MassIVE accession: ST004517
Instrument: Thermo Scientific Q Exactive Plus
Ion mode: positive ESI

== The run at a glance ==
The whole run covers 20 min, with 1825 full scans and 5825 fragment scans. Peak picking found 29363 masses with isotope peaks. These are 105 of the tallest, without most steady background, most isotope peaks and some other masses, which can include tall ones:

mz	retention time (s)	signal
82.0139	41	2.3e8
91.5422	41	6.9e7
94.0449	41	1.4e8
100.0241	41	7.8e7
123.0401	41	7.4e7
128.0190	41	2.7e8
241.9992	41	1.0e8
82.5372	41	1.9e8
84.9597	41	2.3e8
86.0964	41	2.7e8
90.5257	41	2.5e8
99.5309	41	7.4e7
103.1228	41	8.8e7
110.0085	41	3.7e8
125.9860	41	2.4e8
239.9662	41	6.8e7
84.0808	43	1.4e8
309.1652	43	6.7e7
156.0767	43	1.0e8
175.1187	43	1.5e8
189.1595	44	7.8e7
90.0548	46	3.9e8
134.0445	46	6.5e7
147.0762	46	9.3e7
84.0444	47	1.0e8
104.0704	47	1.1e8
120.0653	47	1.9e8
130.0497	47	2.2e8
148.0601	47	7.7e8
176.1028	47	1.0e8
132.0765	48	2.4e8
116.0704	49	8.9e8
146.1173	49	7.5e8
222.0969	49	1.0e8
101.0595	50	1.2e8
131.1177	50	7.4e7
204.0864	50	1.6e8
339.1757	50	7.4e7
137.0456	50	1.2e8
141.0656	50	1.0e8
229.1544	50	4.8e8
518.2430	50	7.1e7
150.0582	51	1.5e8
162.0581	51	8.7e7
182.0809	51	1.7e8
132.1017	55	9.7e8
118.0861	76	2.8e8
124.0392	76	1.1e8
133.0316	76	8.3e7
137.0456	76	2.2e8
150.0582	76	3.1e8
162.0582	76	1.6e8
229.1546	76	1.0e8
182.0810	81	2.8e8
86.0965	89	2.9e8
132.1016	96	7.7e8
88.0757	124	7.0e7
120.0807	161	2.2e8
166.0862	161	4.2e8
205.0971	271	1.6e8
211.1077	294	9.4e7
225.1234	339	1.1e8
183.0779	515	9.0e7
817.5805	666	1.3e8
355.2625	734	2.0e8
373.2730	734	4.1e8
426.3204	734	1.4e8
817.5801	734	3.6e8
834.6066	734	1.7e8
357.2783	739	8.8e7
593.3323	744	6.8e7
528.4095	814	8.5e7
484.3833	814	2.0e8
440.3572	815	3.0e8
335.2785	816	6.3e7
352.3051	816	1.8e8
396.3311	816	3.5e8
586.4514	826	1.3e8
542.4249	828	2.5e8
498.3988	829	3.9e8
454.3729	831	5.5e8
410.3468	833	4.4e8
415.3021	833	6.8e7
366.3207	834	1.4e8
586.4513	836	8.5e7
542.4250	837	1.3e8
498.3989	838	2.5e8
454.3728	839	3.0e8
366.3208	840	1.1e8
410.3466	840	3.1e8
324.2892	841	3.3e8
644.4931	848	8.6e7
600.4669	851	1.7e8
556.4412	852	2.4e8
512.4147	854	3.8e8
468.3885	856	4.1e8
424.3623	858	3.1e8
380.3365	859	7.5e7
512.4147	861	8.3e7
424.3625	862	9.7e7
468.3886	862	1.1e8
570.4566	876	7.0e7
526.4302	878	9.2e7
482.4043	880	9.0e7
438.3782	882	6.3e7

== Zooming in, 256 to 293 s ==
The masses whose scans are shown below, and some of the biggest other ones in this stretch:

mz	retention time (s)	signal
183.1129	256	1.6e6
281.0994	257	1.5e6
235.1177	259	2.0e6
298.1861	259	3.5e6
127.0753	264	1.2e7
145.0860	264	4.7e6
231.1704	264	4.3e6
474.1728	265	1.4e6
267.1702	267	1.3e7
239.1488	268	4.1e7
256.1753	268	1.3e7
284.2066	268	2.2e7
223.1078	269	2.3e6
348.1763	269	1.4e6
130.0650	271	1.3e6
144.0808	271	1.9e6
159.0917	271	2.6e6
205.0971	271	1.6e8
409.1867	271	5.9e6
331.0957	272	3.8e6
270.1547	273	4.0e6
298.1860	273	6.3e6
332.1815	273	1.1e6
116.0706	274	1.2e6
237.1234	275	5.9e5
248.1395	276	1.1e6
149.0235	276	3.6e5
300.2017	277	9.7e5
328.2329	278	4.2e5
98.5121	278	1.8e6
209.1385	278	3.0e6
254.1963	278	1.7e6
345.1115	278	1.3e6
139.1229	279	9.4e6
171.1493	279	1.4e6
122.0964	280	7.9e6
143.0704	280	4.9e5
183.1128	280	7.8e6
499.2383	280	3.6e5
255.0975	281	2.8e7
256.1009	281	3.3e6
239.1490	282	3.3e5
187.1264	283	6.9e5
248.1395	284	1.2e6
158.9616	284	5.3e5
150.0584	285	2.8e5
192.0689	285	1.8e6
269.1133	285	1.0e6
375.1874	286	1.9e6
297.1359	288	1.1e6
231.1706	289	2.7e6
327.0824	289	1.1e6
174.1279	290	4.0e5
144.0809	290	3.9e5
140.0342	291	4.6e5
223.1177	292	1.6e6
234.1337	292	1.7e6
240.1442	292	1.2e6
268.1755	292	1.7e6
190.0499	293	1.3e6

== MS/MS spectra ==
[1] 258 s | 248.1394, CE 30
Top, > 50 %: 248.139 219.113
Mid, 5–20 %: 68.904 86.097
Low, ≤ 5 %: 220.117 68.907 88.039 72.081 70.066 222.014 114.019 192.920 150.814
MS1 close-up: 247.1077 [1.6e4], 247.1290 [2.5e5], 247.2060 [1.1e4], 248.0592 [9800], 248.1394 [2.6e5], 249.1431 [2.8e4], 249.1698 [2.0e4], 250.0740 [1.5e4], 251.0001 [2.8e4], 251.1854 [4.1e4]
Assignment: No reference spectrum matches. Candidate ion formulas, none certain: C13H18N3O2+ 0.59. The first would be C13H17N3O2 as [M+H]+. Under C13H18N3O2+: peaks explained: 219.113 C12H15N2O2+, 88.039 C3H6NO2+, 86.097 C5H12N+, 72.081 C4H10N+, 70.066 C4H8N+.

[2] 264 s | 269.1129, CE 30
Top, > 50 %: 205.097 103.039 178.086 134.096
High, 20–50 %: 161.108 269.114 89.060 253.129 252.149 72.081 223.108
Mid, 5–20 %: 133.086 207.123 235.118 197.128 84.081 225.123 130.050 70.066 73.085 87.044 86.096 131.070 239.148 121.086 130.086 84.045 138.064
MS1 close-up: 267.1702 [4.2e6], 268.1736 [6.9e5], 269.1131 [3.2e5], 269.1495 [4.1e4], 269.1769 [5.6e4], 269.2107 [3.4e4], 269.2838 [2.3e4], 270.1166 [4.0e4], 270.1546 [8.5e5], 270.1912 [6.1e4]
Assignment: Best ion formula, uncertain: C12H17N2O5+.
Peak assignments: 269.114 = precursor | 225.123 = C11H17N2O3+ | 223.108 = C11H15N2O3+ | 205.097 = C11H13N2O2+ | 197.128 = C10H17N2O2+ | 178.086 = C10H12NO2+ | 161.108 = C10H13N2+ | 134.096 = C9H12N+ | 131.070 = C6H11O3+ | 130.086 = C6H12NO2+ | 130.050 = C5H8NO3+ | 121.086 = C5H13O3+ | 103.039 = C4H7O3+ | 89.060 = C4H9O2+ | 87.044 = C4H7O2+ | 86.096 = C5H12N+ | 84.081 = C5H10N+ | 84.045 = C4H6NO+ | 72.081 = C4H10N+ | 70.066 = C4H8N+

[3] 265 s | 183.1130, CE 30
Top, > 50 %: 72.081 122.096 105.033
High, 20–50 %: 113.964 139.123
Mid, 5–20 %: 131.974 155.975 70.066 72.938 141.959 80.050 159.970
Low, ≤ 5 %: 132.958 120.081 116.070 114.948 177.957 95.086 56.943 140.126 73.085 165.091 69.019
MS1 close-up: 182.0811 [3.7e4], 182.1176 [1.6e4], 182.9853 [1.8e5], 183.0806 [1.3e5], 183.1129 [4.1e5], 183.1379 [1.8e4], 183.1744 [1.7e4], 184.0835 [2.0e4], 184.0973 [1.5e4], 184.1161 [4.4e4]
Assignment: [M+H]+ of C9H14N2O2; best candidate, uncertain: 2-amino-5-pyrrol-1-ylpentanoic acid, NC(CCCn1cccc1)C(=O)O. This scan alone may not settle the call.
Peak assignments: 139.123 = C8H15N2+ | 122.096 = C8H12N+ | 120.081 = C8H10N+ | 105.033 = C7H5O+ | 80.050 = C5H6N+ | 72.081 = C4H10N+ | 70.066 = C4H8N+
Ranked candidates for C9H14N2O2 [M+H]+: 0.69 2-amino-5-pyrrol-1-ylpentanoic acid, NC(CCCn1cccc1)C(=O)O | 0.31 none of these

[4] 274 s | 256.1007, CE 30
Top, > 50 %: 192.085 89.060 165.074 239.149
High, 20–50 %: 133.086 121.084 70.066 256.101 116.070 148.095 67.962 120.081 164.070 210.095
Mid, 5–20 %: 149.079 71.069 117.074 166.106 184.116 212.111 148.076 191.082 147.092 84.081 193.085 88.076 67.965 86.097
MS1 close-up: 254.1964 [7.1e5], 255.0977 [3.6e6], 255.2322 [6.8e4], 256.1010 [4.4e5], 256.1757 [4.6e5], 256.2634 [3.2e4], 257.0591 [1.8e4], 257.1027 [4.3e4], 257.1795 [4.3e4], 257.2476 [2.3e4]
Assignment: Composition C11H15N2O5+; not identified further. What was isolated is the M+1 isotope of that ion. The spectrum may be mixed.

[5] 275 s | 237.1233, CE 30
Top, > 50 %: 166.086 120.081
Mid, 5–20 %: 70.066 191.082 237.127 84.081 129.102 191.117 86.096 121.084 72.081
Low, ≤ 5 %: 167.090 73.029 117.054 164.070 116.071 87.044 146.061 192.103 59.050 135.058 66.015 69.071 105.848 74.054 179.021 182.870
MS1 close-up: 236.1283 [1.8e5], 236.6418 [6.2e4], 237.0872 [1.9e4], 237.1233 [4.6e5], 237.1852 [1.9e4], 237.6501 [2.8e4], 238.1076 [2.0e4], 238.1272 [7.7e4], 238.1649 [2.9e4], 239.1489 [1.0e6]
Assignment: C12H17N2O3+; most likely C12H16N2O3 as [M+H]+. No structure assigned. Class: Carboxylic acids and derivatives.
Peak assignments: 191.082 = C10H11N2O2+ | 166.086 = C9H12NO2+ | 129.102 = C6H13N2O+ | 120.081 = C8H10N+ | 117.054 = C5H9O3+ | 86.096 = C5H12N+ | 84.081 = C5H10N+ | 73.029 = C3H5O2+ | 72.081 = C4H10N+ | 70.066 = C4H8N+
Ranked candidates for C12H16N2O3 [M+H]+: 0.29 Ala-phe, CC(N)C(=O)NC(Cc1ccccc1)C(=O)O | 0.71 none of these

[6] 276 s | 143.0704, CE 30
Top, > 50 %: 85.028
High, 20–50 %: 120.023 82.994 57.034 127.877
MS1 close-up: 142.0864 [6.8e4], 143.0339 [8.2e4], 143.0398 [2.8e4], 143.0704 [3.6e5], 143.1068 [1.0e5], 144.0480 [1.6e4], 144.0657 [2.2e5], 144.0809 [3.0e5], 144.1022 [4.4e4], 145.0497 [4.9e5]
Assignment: Composition C7H11O3+; not identified further.
Peak assignments: 85.028 = C4H5O2+ | 57.034 = C3H5O+
Ranked candidates for C7H10O3 [M+H]+: 0.11 2-Ethyl-4-Hydroxy-5-Methylfuran-3(2h)-One, CCC1OC(C)=C(O)C1=O | 0.89 none of these

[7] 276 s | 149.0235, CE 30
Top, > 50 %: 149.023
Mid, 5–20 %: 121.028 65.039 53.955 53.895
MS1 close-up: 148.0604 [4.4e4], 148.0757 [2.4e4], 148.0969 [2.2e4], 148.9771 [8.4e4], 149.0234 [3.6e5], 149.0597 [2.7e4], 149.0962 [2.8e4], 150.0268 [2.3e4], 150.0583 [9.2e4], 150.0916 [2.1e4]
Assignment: Composition C8H5O3+; not identified further.
Peak assignments: 149.023 = precursor | 121.028 = C7H5O2+ | 65.039 = C5H5+

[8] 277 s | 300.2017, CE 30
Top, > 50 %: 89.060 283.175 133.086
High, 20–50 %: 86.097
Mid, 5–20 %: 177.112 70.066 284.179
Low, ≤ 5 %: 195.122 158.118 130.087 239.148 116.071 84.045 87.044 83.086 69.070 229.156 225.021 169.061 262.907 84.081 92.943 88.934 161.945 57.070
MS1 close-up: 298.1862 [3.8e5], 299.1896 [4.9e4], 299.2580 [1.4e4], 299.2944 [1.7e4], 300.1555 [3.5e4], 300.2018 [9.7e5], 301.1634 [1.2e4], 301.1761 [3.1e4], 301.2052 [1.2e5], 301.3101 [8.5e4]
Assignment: Composition C12H30NO7+; not identified further. Class: Organooxygen compounds.
Peak assignments: 283.175 = C12H27O7+ | 195.122 = C8H19O5+ | 89.060 = C4H9O2+

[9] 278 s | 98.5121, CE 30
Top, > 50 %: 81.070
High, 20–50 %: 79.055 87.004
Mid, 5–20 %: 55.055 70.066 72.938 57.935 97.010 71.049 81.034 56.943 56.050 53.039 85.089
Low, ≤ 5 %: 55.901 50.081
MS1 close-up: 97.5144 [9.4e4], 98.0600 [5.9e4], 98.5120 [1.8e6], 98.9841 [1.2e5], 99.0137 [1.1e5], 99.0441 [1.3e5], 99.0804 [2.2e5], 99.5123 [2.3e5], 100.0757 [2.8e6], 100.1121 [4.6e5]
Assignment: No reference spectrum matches. Formula: undetermined.

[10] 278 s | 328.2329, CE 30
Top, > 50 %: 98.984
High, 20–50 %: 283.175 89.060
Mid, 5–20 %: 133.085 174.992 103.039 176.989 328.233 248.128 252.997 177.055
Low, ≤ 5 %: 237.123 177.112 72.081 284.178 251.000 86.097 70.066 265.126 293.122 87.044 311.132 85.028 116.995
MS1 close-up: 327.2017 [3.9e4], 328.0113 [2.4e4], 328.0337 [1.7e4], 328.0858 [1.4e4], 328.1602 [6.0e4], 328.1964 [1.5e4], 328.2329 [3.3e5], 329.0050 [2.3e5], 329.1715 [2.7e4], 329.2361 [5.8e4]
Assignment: Best ion formula, uncertain: C14H34NO7+. This spectrum alone may not be enough to confirm it. Some main peaks are unassigned, so the spectrum may be mixed.

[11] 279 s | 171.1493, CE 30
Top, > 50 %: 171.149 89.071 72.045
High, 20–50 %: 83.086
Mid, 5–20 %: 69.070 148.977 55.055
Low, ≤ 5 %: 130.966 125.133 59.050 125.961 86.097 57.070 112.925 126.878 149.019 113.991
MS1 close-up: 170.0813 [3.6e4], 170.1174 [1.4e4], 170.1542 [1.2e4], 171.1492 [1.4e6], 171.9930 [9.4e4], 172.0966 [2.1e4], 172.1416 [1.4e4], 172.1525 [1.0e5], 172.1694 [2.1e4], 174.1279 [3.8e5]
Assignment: C9H19N2O+; most likely C9H18N2O as [M+H]+. No structure assigned.
Peak assignments: 171.149 = precursor | 89.071 = C3H9N2O+ | 83.086 = C6H11+ | 72.045 = C3H6NO+ | 69.070 = C5H9+ | 55.055 = C4H7+
Ranked candidates for C9H18N2O [M+H]+: 0.28 3-Cyclohexyl-1,1-dimethylurea, CN(C)C(=O)NC1CCCCC1 | 0.72 none of these

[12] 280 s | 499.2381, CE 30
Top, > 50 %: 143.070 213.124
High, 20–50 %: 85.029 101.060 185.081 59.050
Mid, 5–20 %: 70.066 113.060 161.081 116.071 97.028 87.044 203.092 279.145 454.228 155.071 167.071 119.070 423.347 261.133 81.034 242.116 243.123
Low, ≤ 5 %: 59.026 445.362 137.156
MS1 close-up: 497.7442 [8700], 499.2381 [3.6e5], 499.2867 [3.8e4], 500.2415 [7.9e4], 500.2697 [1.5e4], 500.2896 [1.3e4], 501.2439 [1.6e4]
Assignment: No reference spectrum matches. Formula: undetermined. Small ions: 167.071 C9H11O3+, 155.071 C8H11O3+, 143.070 C7H11O3+, 119.070 C5H11O3+, 116.071 C5H10NO2+, 113.060 C6H9O2+, 101.060 C5H9O2+, 97.028 C5H5O2+, 87.044 C4H7O2+, 85.029 C4H5O2+, 81.034 C5H5O+, 70.066 C4H8N+, 59.050 C3H7O+.

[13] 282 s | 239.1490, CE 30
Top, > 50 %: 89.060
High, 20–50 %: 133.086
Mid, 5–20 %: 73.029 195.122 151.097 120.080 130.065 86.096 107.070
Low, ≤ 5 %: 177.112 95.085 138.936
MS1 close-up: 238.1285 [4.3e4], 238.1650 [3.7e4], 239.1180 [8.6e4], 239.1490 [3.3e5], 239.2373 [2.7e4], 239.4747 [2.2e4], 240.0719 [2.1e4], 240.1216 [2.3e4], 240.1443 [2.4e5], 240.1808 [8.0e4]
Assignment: [M+H]+ of C10H22O6, probably pentaethylene glycol, OCCOCCOCCOCCOCCO. Class: Organooxygen compounds.
Peak assignments: 195.122 = C8H19O5+ | 177.112 = C8H17O4+ | 151.097 = C6H15O4+ | 107.070 = C4H11O3+ | 95.085 = C7H11+ | 89.060 = C4H9O2+ | 73.029 = C3H5O2+
Ranked candidates for C10H22O6 [M+H]+: 0.86 pentaethylene glycol, OCCOCCOCCOCCOCCO | 0.14 none of these

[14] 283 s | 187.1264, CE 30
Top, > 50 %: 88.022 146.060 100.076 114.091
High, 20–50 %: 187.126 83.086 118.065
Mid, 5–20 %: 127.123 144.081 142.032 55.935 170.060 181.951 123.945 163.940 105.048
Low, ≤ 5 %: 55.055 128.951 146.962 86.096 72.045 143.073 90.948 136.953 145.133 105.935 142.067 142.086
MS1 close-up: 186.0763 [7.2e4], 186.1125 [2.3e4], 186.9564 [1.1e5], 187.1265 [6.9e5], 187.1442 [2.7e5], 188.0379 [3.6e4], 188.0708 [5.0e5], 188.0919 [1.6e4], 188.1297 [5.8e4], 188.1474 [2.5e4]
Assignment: Composition C9H19N2S+; not identified further. This scan alone may not settle the call. Some main peaks are unassigned, so the spectrum may be mixed.

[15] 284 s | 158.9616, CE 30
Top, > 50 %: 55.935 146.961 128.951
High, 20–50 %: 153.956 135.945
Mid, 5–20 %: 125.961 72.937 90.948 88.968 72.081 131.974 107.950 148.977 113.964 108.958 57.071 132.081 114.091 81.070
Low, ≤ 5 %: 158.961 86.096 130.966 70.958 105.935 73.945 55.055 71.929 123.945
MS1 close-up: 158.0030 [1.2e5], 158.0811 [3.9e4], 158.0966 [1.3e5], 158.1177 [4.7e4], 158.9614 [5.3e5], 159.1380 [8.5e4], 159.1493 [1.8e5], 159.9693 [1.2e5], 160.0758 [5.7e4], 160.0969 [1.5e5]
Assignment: Reads as salt cluster ion.

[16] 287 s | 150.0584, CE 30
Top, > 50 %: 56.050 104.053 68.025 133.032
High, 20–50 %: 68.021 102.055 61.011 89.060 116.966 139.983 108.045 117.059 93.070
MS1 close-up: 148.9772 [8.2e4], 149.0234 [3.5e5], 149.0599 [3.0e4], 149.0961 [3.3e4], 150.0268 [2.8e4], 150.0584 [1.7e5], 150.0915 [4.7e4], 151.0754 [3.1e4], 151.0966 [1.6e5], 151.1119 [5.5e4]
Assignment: [M+H]+ of C5H11NO2S; a weak lead is Methionine, CSCCC(N)C(=O)O or something close to it. Class: Carboxylic acids and derivatives.
Peak assignments: 133.032 = C5H9O2S+ | 104.053 = C4H10NS+ | 102.055 = C4H8NO2+ | 89.060 = C4H9O2+ | 61.011 = C2H5S+ | 56.050 = C3H6N+
Ranked candidates for C5H11NO2S [M+H]+: 0.33 Methionine, CSCCC(N)C(=O)O | 0.67 none of these

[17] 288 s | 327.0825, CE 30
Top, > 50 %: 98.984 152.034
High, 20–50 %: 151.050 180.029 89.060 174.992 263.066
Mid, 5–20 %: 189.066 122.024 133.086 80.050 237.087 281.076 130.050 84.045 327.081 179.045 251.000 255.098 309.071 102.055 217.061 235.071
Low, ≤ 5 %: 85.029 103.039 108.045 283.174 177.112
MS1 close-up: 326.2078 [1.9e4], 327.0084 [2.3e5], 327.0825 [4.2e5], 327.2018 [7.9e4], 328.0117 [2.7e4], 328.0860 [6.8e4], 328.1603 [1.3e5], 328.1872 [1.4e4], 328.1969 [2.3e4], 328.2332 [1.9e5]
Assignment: Best ion formula, uncertain: C13H15N2O8+.
Peak assignments: 327.081 = precursor | 309.071 = C13H13N2O7+ | 281.076 = C12H13N2O6+ | 263.066 = C12H11N2O5+ | 255.098 = C11H15N2O5+ | 237.087 = C11H13N2O4+ | 235.071 = C11H11N2O4+ | 217.061 = C11H9N2O3+ | 189.066 = C10H9N2O2+ | 180.029 = C8H6NO4+ | 179.045 = C8H7N2O3+ | 152.034 = C7H6NO3+ | 151.050 = C7H7N2O2+ | 130.050 = C5H8NO3+ | 122.024 = C6H4NO2+ | 108.045 = C6H6NO+ | 103.039 = C4H7O3+ | 102.055 = C4H8NO2+ | 89.060 = C4H9O2+ | 85.029 = C4H5O2+ | 84.045 = C4H6NO+ | 80.050 = C5H6N+
Ranked candidates for C13H14N2O8 [M+H]+: 0.39 2-[[carboxy-(2-nitrophenyl)methyl]amino]pentanedioic acid, O=C(O)CCC(NC(C(=O)O)c1ccccc1[N+](=O)[O-])C(=O)O | 0.04 NC(CCC(=O)OC(C(=O)O)c1ccccc1[N+](=O)[O-])C(=O)O | 0.04 Miraxanthin II, O=C(O)CC(N=CC=C1C=C(C(=O)O)NC(C(=O)O)C1)C(=O)O | 0.53 none of these

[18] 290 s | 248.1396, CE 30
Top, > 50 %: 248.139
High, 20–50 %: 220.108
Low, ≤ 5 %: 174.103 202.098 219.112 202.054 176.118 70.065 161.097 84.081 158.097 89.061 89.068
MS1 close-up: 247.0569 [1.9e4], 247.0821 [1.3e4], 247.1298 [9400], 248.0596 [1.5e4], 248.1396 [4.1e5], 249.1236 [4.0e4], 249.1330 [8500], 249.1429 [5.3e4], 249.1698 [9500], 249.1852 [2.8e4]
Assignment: C13H18N3O2+; most likely C13H17N3O2 as [M+H]+. No structure assigned. This scan alone may not settle the call.
Peak assignments: 248.139 = precursor | 220.108 = C11H14N3O2+ | 219.112 = C12H15N2O2+ | 202.098 = C11H12N3O+ | 176.118 = C10H14N3+ | 174.103 = C10H12N3+ | 161.097 = C11H13O+ | 84.081 = C5H10N+ | 70.065 = C4H8N+

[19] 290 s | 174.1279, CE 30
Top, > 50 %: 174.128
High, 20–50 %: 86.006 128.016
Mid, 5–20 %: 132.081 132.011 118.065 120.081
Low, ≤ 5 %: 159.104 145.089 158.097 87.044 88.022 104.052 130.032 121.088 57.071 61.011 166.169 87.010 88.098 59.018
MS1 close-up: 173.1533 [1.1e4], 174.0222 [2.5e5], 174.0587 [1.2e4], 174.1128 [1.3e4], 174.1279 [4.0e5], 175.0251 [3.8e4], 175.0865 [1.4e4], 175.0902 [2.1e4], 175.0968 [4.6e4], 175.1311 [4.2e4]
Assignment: Composition C12H16N+; not identified further.

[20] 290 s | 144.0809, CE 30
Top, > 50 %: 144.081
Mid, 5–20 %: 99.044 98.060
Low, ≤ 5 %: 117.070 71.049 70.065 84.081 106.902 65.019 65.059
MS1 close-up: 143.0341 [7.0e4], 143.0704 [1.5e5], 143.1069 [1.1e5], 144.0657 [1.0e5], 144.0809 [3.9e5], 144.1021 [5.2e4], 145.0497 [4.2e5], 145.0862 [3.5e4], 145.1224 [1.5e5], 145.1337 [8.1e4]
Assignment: Best ion formula, uncertain: C10H10N+. This scan alone may not settle the call.

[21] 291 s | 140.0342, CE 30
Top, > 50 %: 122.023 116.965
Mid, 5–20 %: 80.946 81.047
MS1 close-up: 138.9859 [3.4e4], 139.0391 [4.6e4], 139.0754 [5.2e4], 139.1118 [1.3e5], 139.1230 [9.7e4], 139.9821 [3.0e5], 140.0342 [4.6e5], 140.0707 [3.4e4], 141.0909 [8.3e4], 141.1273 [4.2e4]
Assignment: Composition C6H6NO3+; not identified further. May be an in-source fragment.

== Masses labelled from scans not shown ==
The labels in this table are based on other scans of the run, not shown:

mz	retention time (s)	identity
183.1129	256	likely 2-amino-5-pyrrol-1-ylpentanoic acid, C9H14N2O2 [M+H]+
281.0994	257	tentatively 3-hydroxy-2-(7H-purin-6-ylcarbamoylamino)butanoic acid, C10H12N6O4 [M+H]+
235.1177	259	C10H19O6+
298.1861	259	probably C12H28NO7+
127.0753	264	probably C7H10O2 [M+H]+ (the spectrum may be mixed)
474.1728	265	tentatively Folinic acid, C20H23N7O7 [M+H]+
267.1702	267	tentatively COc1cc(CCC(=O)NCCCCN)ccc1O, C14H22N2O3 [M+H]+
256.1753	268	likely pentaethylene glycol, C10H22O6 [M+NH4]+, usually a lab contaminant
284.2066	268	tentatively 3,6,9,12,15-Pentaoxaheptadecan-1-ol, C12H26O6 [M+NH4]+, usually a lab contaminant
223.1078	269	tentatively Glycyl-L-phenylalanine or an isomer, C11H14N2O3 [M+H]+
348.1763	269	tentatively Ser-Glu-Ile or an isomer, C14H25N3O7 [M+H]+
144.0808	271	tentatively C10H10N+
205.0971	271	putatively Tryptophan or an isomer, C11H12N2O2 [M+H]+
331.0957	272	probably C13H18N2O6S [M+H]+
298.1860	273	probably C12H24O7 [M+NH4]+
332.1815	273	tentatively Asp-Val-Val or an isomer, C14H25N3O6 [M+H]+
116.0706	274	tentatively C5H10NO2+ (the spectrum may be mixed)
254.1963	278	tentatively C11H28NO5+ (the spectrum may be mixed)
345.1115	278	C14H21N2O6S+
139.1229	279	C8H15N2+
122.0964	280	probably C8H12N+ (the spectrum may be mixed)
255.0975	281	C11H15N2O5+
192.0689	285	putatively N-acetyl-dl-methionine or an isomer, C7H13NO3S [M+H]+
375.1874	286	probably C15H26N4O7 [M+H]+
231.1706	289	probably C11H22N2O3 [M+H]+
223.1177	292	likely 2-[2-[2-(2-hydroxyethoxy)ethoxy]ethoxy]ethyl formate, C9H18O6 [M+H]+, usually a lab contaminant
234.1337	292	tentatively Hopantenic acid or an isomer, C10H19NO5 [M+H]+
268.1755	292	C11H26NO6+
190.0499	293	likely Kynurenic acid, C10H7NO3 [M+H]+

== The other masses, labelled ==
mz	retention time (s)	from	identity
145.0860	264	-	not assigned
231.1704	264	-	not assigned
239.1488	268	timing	probably [M+H]+ of the molecule that gives 256.1753 (likely pentaethylene glycol), usually a lab contaminant
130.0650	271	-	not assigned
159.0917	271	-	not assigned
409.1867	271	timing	probably [2M+H]+ of the molecule that gives 205.0971 (putatively Tryptophan or an isomer)
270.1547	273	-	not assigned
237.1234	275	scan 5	probably C12H16N2O3 [M+H]+
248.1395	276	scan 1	not assigned
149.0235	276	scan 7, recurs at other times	C8H5O3+ (perhaps background, or a peak's tail)
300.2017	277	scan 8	C12H30NO7+
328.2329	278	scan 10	tentatively C14H34NO7+ (the spectrum may be mixed)
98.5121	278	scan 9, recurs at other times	not assigned (perhaps background, or a peak's tail)
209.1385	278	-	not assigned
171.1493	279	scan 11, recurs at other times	probably C9H18N2O [M+H]+ (perhaps background, or a peak's tail)
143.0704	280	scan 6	C7H11O3+
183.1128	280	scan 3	tentatively 2-amino-5-pyrrol-1-ylpentanoic acid, C9H14N2O2 [M+H]+
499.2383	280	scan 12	not assigned
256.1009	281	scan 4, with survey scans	probably an isotope peak of 255.0975
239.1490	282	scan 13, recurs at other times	likely pentaethylene glycol, C10H22O6 [M+H]+, usually a lab contaminant (perhaps background, or a peak's tail)
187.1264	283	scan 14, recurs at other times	probably C9H19N2S+ (the spectrum may be mixed) (perhaps background, or a peak's tail)
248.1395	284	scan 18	probably C13H17N3O2 [M+H]+
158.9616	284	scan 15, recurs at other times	probably a salt cluster ion (perhaps background, or a peak's tail)
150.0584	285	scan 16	tentatively Methionine or an isomer, C5H11NO2S [M+H]+
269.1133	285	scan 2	tentatively C12H17N2O5+
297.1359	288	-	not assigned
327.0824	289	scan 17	tentatively C13H15N2O8+
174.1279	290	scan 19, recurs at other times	probably C12H16N+ (perhaps background, or a peak's tail)
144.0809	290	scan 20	tentatively C10H10N+
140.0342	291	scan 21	probably C6H6NO3+
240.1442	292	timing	probably [M+NH4]+ of the molecule that gives 223.1177 (C9H18O6), usually a lab contaminant

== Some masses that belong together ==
- At 268 s, 2 masses probably come from one molecule, likely pentaethylene glycol (C10H22O6), usually a lab contaminant: 256.1753 [M+NH4]+ and 239.1488 [M+H]+.
- At 271 s, 2 masses probably come from one molecule, putatively Tryptophan or an isomer (C11H12N2O2): 205.0971 [M+H]+ and 409.1867 [2M+H]+.
- At 292 s, 2 masses probably come from one molecule, likely 2-[2-[2-(2-hydroxyethoxy)ethoxy]ethoxy]ethyl formate (C9H18O6), usually a lab contaminant: 223.1177 [M+H]+ and 240.1442 [M+NH4]+.